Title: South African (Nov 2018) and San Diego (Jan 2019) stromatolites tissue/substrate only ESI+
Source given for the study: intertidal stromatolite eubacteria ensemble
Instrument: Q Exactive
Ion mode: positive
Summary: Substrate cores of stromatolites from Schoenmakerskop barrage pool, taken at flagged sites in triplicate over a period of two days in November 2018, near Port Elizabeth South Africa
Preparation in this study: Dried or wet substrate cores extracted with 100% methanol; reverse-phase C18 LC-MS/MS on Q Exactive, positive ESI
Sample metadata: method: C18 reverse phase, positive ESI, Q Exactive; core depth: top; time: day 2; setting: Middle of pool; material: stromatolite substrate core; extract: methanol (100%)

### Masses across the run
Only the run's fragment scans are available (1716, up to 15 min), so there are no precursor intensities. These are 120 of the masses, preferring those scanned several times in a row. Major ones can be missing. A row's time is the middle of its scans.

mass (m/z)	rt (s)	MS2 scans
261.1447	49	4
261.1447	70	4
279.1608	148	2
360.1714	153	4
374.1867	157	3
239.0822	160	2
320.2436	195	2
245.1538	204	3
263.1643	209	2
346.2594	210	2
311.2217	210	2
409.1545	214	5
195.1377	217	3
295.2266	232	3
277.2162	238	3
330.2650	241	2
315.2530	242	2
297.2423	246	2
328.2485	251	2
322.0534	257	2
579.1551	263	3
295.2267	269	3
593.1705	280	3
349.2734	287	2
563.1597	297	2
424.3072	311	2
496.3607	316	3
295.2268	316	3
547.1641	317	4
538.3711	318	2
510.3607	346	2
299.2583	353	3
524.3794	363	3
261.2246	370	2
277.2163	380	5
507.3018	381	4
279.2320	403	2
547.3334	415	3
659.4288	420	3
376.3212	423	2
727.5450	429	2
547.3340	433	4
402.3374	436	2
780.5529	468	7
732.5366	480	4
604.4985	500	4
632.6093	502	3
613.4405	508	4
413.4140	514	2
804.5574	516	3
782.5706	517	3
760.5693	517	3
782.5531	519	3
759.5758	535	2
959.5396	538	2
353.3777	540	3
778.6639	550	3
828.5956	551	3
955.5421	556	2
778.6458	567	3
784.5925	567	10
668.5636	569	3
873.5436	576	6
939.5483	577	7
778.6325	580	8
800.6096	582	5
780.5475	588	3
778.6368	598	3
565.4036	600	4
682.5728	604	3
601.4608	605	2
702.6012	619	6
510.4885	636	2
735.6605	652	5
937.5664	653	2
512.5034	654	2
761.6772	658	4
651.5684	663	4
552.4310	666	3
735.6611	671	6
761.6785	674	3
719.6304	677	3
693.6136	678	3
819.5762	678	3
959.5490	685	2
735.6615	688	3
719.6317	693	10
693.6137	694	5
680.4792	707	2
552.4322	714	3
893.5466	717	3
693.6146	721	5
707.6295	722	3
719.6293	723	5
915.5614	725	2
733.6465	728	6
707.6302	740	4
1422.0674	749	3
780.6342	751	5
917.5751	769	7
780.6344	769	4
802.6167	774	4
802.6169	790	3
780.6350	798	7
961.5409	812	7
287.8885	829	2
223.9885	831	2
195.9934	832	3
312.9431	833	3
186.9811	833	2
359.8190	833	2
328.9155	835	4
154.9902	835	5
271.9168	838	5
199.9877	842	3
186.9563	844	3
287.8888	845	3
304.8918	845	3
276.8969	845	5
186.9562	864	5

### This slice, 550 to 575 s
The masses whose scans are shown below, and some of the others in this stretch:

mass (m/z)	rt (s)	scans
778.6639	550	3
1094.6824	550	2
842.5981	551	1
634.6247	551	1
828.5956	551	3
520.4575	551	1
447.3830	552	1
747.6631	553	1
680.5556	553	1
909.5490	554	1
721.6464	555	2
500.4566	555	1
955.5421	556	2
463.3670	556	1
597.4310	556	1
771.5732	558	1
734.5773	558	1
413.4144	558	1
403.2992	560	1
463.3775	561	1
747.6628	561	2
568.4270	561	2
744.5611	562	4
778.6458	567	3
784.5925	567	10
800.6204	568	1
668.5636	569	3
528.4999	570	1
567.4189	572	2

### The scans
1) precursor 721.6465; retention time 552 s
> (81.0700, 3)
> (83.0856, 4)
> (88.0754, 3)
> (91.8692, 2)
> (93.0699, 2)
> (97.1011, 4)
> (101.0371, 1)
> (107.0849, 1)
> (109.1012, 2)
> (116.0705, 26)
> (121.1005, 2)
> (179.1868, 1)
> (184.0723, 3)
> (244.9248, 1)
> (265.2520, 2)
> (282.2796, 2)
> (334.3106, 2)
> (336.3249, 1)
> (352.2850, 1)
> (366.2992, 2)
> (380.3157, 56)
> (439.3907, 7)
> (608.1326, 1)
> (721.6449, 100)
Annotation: Fragments with one fitting formula: 116.0705 C5H10NO2+, 97.1011 C7H13+, 83.0856 C6H11+, 81.0700 C6H9+. Ranked ion formulas (unconfirmed): C44H85N2O5+ 0.26. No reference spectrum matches.

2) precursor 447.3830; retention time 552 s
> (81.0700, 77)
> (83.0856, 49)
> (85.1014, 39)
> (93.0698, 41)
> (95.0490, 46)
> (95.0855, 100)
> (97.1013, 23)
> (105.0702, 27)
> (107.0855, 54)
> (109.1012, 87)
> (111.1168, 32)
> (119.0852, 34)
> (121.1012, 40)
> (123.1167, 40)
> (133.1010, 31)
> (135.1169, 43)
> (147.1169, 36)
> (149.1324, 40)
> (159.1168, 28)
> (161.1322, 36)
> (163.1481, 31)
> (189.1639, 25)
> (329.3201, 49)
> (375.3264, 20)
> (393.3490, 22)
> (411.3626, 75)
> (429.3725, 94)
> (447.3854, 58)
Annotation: Ion formula C29H51O3+; adduct and structure open. Confidence 1.00.
Annotated peaks:
  m/z 81.0700 C6H9+
  m/z 83.0856 C6H11+
  m/z 85.1014 C6H13+
  m/z 93.0698 C7H9+
  m/z 95.0490 C6H7O+
  m/z 95.0855 C7H11+
  m/z 97.1013 C7H13+
  m/z 105.0702 C8H9+
  m/z 107.0855 C8H11+
  m/z 109.1012 C8H13+
  m/z 111.1168 C8H15+
  m/z 119.0852 C9H11+
  m/z 121.1012 C9H13+
  m/z 123.1167 C9H15+
  m/z 133.1010 C10H13+
  m/z 135.1169 C10H15+
  m/z 147.1169 C11H15+
  m/z 149.1324 C11H17+
  m/z 159.1168 C12H15+
  m/z 161.1322 C12H17+
  m/z 163.1481 C12H19+
  m/z 189.1639 C14H21+
  m/z 329.3201 C24H41+
  m/z 375.3264 C25H43O2+ (loss of C4H8O)
  m/z 411.3626 C29H47O+ (loss of 2 H2O)
  m/z 429.3725 C29H49O2+ (loss of H2O)
  m/z 447.3854 C29H51O3+ (precursor)

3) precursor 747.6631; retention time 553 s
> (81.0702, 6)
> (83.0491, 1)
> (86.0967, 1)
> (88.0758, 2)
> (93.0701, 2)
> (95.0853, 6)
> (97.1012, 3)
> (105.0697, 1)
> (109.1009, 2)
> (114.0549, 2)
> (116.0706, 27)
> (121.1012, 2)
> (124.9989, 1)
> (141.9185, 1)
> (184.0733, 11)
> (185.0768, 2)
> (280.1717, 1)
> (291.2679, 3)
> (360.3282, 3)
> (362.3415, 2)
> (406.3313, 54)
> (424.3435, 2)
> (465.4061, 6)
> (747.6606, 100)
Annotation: Fragments with one fitting formula: 116.0706 C5H10NO2+, 97.1012 C7H13+, 95.0853 C7H11+, 81.0702 C6H9+. Ranked ion formulas (unconfirmed): C46H87N2O5+ 0.10. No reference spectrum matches.

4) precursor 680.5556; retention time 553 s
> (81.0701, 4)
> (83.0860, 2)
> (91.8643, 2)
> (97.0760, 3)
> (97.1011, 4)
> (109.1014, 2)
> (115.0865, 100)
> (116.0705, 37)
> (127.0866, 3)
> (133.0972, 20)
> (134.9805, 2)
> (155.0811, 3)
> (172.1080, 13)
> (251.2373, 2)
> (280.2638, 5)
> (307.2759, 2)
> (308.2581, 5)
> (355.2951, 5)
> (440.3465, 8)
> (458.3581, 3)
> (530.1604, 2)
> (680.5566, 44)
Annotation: Ion formula probably C39H74N3O6+. Confidence 0.58.
Annotated peaks:
  m/z 97.1011 C7H13+
  m/z 115.0865 C5H11N2O+
  m/z 116.0705 C5H10NO2+
  m/z 133.0972 C5H13N2O2+
  m/z 172.1080 C7H14N3O2+
  m/z 280.2638 C18H34NO+
  m/z 308.2581 C19H34NO2+
  m/z 355.2951 C20H39N2O3+
  m/z 440.3465 C24H46N3O4+
  m/z 680.5566 C39H74N3O6+ (precursor)

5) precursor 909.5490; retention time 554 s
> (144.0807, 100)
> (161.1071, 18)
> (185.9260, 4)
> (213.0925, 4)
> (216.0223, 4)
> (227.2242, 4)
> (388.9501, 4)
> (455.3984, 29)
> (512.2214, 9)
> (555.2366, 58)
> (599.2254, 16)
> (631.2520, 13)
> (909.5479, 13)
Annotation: Fragments with one fitting formula: 161.1071 C10H13N2+, 144.0807 C10H10N+. Formula: undetermined. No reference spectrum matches.

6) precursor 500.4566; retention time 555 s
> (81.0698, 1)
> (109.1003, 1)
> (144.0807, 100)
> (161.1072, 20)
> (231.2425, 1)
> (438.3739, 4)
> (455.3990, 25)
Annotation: Tentatively Tryptamide 482.4, CCCCCCCCCCCCCCCCCCCCCC(=O)NCCc1c[nH]c2ccccc12 or a related isomer (C32H54N2O, [M+NH4]+). Confidence 0.56.
Annotated peaks:
  m/z 144.0807 C10H10N+
  m/z 161.1072 C10H13N2+
  m/z 455.3990 C30H51N2O+ (loss of C2H7N)

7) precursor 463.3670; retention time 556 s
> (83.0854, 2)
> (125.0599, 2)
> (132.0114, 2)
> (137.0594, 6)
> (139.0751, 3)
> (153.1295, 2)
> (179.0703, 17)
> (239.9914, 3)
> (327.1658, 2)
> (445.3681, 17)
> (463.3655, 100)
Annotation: Fragments with one fitting formula: 125.0599 C7H9O2+, 83.0854 C6H11+. Formula: undetermined. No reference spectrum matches.

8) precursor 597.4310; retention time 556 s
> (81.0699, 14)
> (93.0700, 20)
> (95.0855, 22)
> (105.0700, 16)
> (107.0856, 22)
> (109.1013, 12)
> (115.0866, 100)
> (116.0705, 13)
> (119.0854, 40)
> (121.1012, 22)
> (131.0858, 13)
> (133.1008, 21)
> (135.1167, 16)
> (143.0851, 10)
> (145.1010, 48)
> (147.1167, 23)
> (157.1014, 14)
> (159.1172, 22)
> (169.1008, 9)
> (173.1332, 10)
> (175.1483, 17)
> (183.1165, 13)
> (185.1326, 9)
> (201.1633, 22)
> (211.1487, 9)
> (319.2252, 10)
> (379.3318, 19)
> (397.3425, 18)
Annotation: Fragments with one fitting formula: 169.1008 C13H13+, 159.1172 C12H15+, 157.1014 C12H13+, 147.1167 C11H15+, 145.1010 C11H13+, 143.0851 C11H11+, 135.1167 C10H15+, 133.1008 C10H13+, 131.0858 C10H11+, 121.1012 C9H13+, 119.0854 C9H11+, 116.0705 C5H10NO2+, 115.0866 C5H11N2O+, 109.1013 C8H13+, 107.0856 C8H11+, 105.0700 C8H9+, 95.0855 C7H11+, 93.0700 C7H9+, 81.0699 C6H9+. Formula: undetermined. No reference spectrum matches.

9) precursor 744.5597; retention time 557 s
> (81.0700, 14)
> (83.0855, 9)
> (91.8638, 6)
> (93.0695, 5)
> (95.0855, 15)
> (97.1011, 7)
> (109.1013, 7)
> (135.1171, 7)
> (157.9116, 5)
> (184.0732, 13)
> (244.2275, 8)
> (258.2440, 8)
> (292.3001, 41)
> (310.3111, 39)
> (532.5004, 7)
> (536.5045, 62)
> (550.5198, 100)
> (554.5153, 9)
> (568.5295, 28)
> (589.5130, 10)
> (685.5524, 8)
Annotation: Ion C41H78NO10+, likely [M+H]+ of C41H77NO10; structure open. Confidence 0.91.
Annotated peaks:
  m/z 81.0700 C6H9+
  m/z 83.0855 C6H11+
  m/z 93.0695 C7H9+
  m/z 95.0855 C7H11+
  m/z 97.1011 C7H13+
  m/z 109.1013 C8H13+
  m/z 135.1171 C10H15+
  m/z 244.2275 C14H30NO2+
  m/z 292.3001 C20H38N+
  m/z 310.3111 C20H40NO+
  m/z 536.5045 C34H66NO3+
  m/z 550.5198 C35H68NO3+
  m/z 554.5153 C34H68NO4+
  m/z 568.5295 C35H70NO4+
Candidates, with the chance of each:
  CCCCCCC=CCCCCCCCCCC(O)C(COC1OC(C(=O)O)C(O)C(O)C1O)NC(=O)C(O)CCCCCCCCCCCCC as [M+H]+ 0.09
  CCCCCCCCCCCCCCCCC(O)C(O)C(COC1OC(C(=O)O)C(O)C(O)C1O)NC(=O)C(O)CCCCCCCCCCCCC as [M+H-H2O]+ (in silico) 0.09
  CCCCCCCCCCCCC(O)C(=O)NC(COC1OC(C(=O)O)C(O)C(O)C1O)C(O)CCCCCCCCCC1CC1CCCCCC as [M+H]+ 0.09
  other 0.73

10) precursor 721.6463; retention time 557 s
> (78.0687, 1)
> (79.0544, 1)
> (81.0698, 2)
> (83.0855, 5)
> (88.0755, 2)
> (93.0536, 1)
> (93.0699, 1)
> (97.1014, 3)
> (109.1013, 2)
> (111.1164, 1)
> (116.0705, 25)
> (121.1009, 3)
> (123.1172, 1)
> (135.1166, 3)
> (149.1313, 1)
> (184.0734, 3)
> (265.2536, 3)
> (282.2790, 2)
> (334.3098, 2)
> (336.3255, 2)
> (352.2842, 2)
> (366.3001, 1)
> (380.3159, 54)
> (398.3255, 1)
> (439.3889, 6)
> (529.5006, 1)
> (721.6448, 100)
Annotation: Fragments with one fitting formula: 135.1166 C10H15+, 121.1009 C9H13+, 116.0705 C5H10NO2+, 97.1014 C7H13+, 83.0855 C6H11+. Ranked ion formulas (unconfirmed): C44H85N2O5+ 0.31. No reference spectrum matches.

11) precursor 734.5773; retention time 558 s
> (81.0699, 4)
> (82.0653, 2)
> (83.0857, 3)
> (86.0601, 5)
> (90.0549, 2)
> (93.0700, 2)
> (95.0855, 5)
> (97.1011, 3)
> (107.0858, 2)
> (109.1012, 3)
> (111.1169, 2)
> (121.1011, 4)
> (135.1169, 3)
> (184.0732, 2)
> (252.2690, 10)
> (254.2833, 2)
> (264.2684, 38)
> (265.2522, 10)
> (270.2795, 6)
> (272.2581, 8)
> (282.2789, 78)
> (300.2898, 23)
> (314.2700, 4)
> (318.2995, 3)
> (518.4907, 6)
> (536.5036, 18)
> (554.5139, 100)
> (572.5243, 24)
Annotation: Ion C40H80NO10+, likely [M+H]+ of C40H79NO10; structure open. Confidence 0.99. Class: Sphingolipids.
Annotated peaks:
  m/z 86.0601 C4H8NO+
  m/z 95.0855 C7H11+
  m/z 252.2690 C17H34N+
  m/z 264.2684 C18H34N+
  m/z 265.2522 C18H33O+
  m/z 270.2795 C17H36NO+
  m/z 272.2581 C16H34NO2+
  m/z 282.2789 C18H36NO+
  m/z 300.2898 C18H38NO2+
  m/z 536.5036 C34H66NO3+
  m/z 554.5139 C34H68NO4+
  m/z 572.5243 C34H70NO5+

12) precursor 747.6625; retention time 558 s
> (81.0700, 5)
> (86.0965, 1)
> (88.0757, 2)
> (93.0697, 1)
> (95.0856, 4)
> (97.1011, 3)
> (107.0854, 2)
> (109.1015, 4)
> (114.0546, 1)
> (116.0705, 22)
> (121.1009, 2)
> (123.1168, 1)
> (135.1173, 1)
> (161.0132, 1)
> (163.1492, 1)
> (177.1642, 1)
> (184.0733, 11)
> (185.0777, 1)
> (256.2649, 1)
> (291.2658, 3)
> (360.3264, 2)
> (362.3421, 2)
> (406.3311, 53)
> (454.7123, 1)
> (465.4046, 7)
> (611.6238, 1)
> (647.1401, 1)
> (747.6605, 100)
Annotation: Fragments with one fitting formula: 116.0705 C5H10NO2+, 109.1015 C8H13+, 95.0856 C7H11+, 81.0700 C6H9+. Ranked ion formulas (unconfirmed): C46H87N2O5+ 0.24. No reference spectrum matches.

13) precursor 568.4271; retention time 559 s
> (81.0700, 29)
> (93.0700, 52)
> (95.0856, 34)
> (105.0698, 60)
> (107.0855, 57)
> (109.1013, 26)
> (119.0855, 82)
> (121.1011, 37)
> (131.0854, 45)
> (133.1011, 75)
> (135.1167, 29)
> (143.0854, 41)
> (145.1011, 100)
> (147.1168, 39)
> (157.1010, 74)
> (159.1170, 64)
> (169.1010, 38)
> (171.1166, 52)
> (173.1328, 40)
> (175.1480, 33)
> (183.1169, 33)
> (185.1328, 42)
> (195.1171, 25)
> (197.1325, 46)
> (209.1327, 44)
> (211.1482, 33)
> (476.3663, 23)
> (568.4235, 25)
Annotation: Fragments with one fitting formula: 173.1328 C13H17+, 171.1166 C13H15+, 169.1010 C13H13+, 159.1170 C12H15+, 157.1010 C12H13+, 147.1168 C11H15+, 145.1011 C11H13+, 143.0854 C11H11+, 135.1167 C10H15+, 133.1011 C10H13+, 131.0854 C10H11+, 121.1011 C9H13+, 119.0855 C9H11+, 109.1013 C8H13+, 107.0855 C8H11+, 105.0698 C8H9+, 95.0856 C7H11+, 93.0700 C7H9+, 81.0700 C6H9+. Ranked ion formulas (unconfirmed): C36H59NO2P+ 0.14. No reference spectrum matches.

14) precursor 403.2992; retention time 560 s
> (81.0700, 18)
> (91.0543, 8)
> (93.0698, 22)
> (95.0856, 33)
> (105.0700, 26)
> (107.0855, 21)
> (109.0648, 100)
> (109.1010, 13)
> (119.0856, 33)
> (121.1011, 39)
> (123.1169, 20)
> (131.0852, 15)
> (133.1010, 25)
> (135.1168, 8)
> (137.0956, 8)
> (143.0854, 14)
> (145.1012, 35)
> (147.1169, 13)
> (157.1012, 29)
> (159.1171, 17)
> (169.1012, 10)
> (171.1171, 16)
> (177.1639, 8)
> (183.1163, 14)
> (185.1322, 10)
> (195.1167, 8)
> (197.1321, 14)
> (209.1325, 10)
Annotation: Ranked ion formulas (unconfirmed): C29H39O+ 0.71; C21H43N2O3S+ 0.28. If C29H39O+: assigned product ions: 209.1325 C16H17+, 197.1321 C15H17+, 195.1167 C15H15+, 185.1322 C14H17+, 183.1163 C14H15+, 177.1639 C13H21+, 171.1171 C13H15+, 169.1012 C13H13+, 159.1171 C12H15+, 157.1012 C12H13+, 147.1169 C11H15+, 145.1012 C11H13+, 143.0854 C11H11+, 137.0956 C9H13O+, 135.1168 C10H15+, 133.1010 C10H13+, 131.0852 C10H11+, 123.1169 C9H15+, 121.1011 C9H13+, 119.0856 C9H11+, 109.1010 C8H13+, 109.0648 C7H9O+, 107.0855 C8H11+, 105.0700 C8H9+, 95.0856 C7H11+, 93.0698 C7H9+, 91.0543 C7H7+, 81.0700 C6H9+. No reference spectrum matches.

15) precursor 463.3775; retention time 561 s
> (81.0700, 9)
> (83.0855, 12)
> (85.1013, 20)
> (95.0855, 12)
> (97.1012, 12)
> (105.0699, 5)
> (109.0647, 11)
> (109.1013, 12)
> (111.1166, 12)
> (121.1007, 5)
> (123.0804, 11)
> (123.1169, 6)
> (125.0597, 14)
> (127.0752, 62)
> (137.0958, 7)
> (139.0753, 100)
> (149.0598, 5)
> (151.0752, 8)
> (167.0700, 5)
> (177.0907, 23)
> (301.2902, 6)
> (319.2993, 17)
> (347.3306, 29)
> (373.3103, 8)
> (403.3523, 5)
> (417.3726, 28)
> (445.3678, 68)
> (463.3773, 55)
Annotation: Ion formula C29H51O4+; adduct and structure open. Confidence 0.99.
Annotated peaks:
  m/z 81.0700 C6H9+
  m/z 83.0855 C6H11+
  m/z 85.1013 C6H13+
  m/z 95.0855 C7H11+
  m/z 97.1012 C7H13+
  m/z 105.0699 C8H9+
  m/z 109.0647 C7H9O+
  m/z 109.1013 C8H13+
  m/z 111.1166 C8H15+
  m/z 121.1007 C9H13+
  m/z 123.0804 C8H11O+
  m/z 123.1169 C9H15+
  m/z 125.0597 C7H9O2+
  m/z 127.0752 C7H11O2+
  m/z 137.0958 C9H13O+
  m/z 139.0753 C8H11O2+
  m/z 149.0598 C9H9O2+
  m/z 151.0752 C9H11O2+
  m/z 167.0700 C9H11O3+
  m/z 177.0907 C11H13O2+
  m/z 301.2902 C22H37+
  m/z 319.2993 C22H39O+
  m/z 347.3306 C24H43O+
  m/z 373.3103 C25H41O2+ (loss of C4H10O2)
  m/z 417.3726 C28H49O2+ (loss of CH2O2)
  m/z 445.3678 C29H49O3+ (loss of H2O)
  m/z 463.3773 C29H51O4+ (precursor)

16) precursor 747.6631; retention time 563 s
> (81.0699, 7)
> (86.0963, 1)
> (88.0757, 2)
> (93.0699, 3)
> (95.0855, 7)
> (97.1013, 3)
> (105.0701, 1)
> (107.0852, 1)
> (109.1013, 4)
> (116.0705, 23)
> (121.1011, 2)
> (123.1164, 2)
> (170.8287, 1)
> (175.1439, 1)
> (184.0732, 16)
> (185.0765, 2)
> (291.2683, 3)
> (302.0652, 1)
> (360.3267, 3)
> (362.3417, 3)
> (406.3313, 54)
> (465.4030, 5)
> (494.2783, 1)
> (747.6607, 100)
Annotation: Fragments with one fitting formula: 116.0705 C5H10NO2+, 109.1013 C8H13+, 97.1013 C7H13+, 95.0855 C7H11+, 81.0699 C6H9+. Formula: undetermined. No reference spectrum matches.

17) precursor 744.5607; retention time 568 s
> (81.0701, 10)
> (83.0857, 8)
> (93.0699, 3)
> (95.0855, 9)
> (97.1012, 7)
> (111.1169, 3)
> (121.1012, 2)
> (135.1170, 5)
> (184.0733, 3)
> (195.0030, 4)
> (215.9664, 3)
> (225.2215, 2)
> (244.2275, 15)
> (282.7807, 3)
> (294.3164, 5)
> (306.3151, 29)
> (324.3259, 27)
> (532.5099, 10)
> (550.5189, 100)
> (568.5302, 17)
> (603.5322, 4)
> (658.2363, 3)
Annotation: Ion C41H78NO10+, likely [M+H]+ of C41H77NO10; structure open. Confidence 0.93. Class: Sphingolipids.
Annotated peaks:
  m/z 81.0701 C6H9+
  m/z 83.0857 C6H11+
  m/z 95.0855 C7H11+
  m/z 97.1012 C7H13+
  m/z 135.1170 C10H15+
  m/z 244.2275 C14H30NO2+
  m/z 294.3164 C20H40N+
  m/z 306.3151 C21H40N+
  m/z 324.3259 C21H42NO+
  m/z 532.5099 C35H66NO2+
  m/z 550.5189 C35H68NO3+
  m/z 568.5302 C35H70NO4+
Candidates for C41H77NO10 [M+H]+, with the chance of each:
  CCCCCCCCCCCCC(O)C(=O)NC(COC1OC(C(=O)O)C(O)C(O)C1O)C(O)CCCCCCCCCC1CC1CCCCCC 0.50
  other 0.50

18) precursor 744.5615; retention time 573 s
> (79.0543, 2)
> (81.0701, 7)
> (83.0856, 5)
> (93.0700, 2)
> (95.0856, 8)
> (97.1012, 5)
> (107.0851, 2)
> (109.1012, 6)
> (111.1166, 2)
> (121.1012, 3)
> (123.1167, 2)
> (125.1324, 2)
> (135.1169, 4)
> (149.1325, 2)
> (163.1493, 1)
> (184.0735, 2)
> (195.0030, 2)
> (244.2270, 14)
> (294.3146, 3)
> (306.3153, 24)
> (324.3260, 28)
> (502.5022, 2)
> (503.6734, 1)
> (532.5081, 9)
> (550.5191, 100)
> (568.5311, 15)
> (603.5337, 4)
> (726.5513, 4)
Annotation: Ion C41H78NO10+, likely [M+H]+ of C41H77NO10; structure open. Confidence 0.94. Class: Sphingolipids.
Annotated peaks:
  m/z 81.0701 C6H9+
  m/z 83.0856 C6H11+
  m/z 95.0856 C7H11+
  m/z 97.1012 C7H13+
  m/z 109.1012 C8H13+
  m/z 135.1169 C10H15+
  m/z 244.2270 C14H30NO2+
  m/z 306.3153 C21H40N+
  m/z 324.3260 C21H42NO+
  m/z 532.5081 C35H66NO2+
  m/z 550.5191 C35H68NO3+
  m/z 568.5311 C35H70NO4+
  m/z 603.5337 C39H71O4+
  m/z 726.5513 C41H76NO9+ (loss of H2O)
Candidates for C41H77NO10 [M+H]+, with the chance of each:
  CCCCCCCCCCCCC(O)C(=O)NC(COC1OC(C(=O)O)C(O)C(O)C1O)C(O)CCCCCCCCCC1CC1CCCCCC 0.50
  other 0.50

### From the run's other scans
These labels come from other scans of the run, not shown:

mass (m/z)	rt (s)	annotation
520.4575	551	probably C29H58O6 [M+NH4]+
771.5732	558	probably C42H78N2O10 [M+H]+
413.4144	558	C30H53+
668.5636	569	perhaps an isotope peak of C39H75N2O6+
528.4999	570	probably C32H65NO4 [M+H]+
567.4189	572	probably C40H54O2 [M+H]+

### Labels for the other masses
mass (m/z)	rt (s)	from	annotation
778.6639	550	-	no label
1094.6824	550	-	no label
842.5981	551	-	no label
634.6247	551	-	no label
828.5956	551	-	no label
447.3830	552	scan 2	C29H51O3+
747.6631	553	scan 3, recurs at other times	no label (perhaps background, or a peak's tail)
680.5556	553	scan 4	tentatively C39H74N3O6+
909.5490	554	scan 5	no label
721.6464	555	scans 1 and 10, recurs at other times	no label (perhaps background, or a peak's tail)
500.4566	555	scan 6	tentatively Tryptamide 482.4 or an isomer, C32H54N2O [M+NH4]+
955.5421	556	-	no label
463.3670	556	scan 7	no label
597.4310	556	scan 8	no label
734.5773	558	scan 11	probably C40H79NO10 [M+H]+
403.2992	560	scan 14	no label
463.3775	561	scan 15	C29H51O4+
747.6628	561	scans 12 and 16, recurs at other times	no label (perhaps background, or a peak's tail)
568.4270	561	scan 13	no label
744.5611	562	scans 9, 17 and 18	probably C41H77NO10 [M+H]+
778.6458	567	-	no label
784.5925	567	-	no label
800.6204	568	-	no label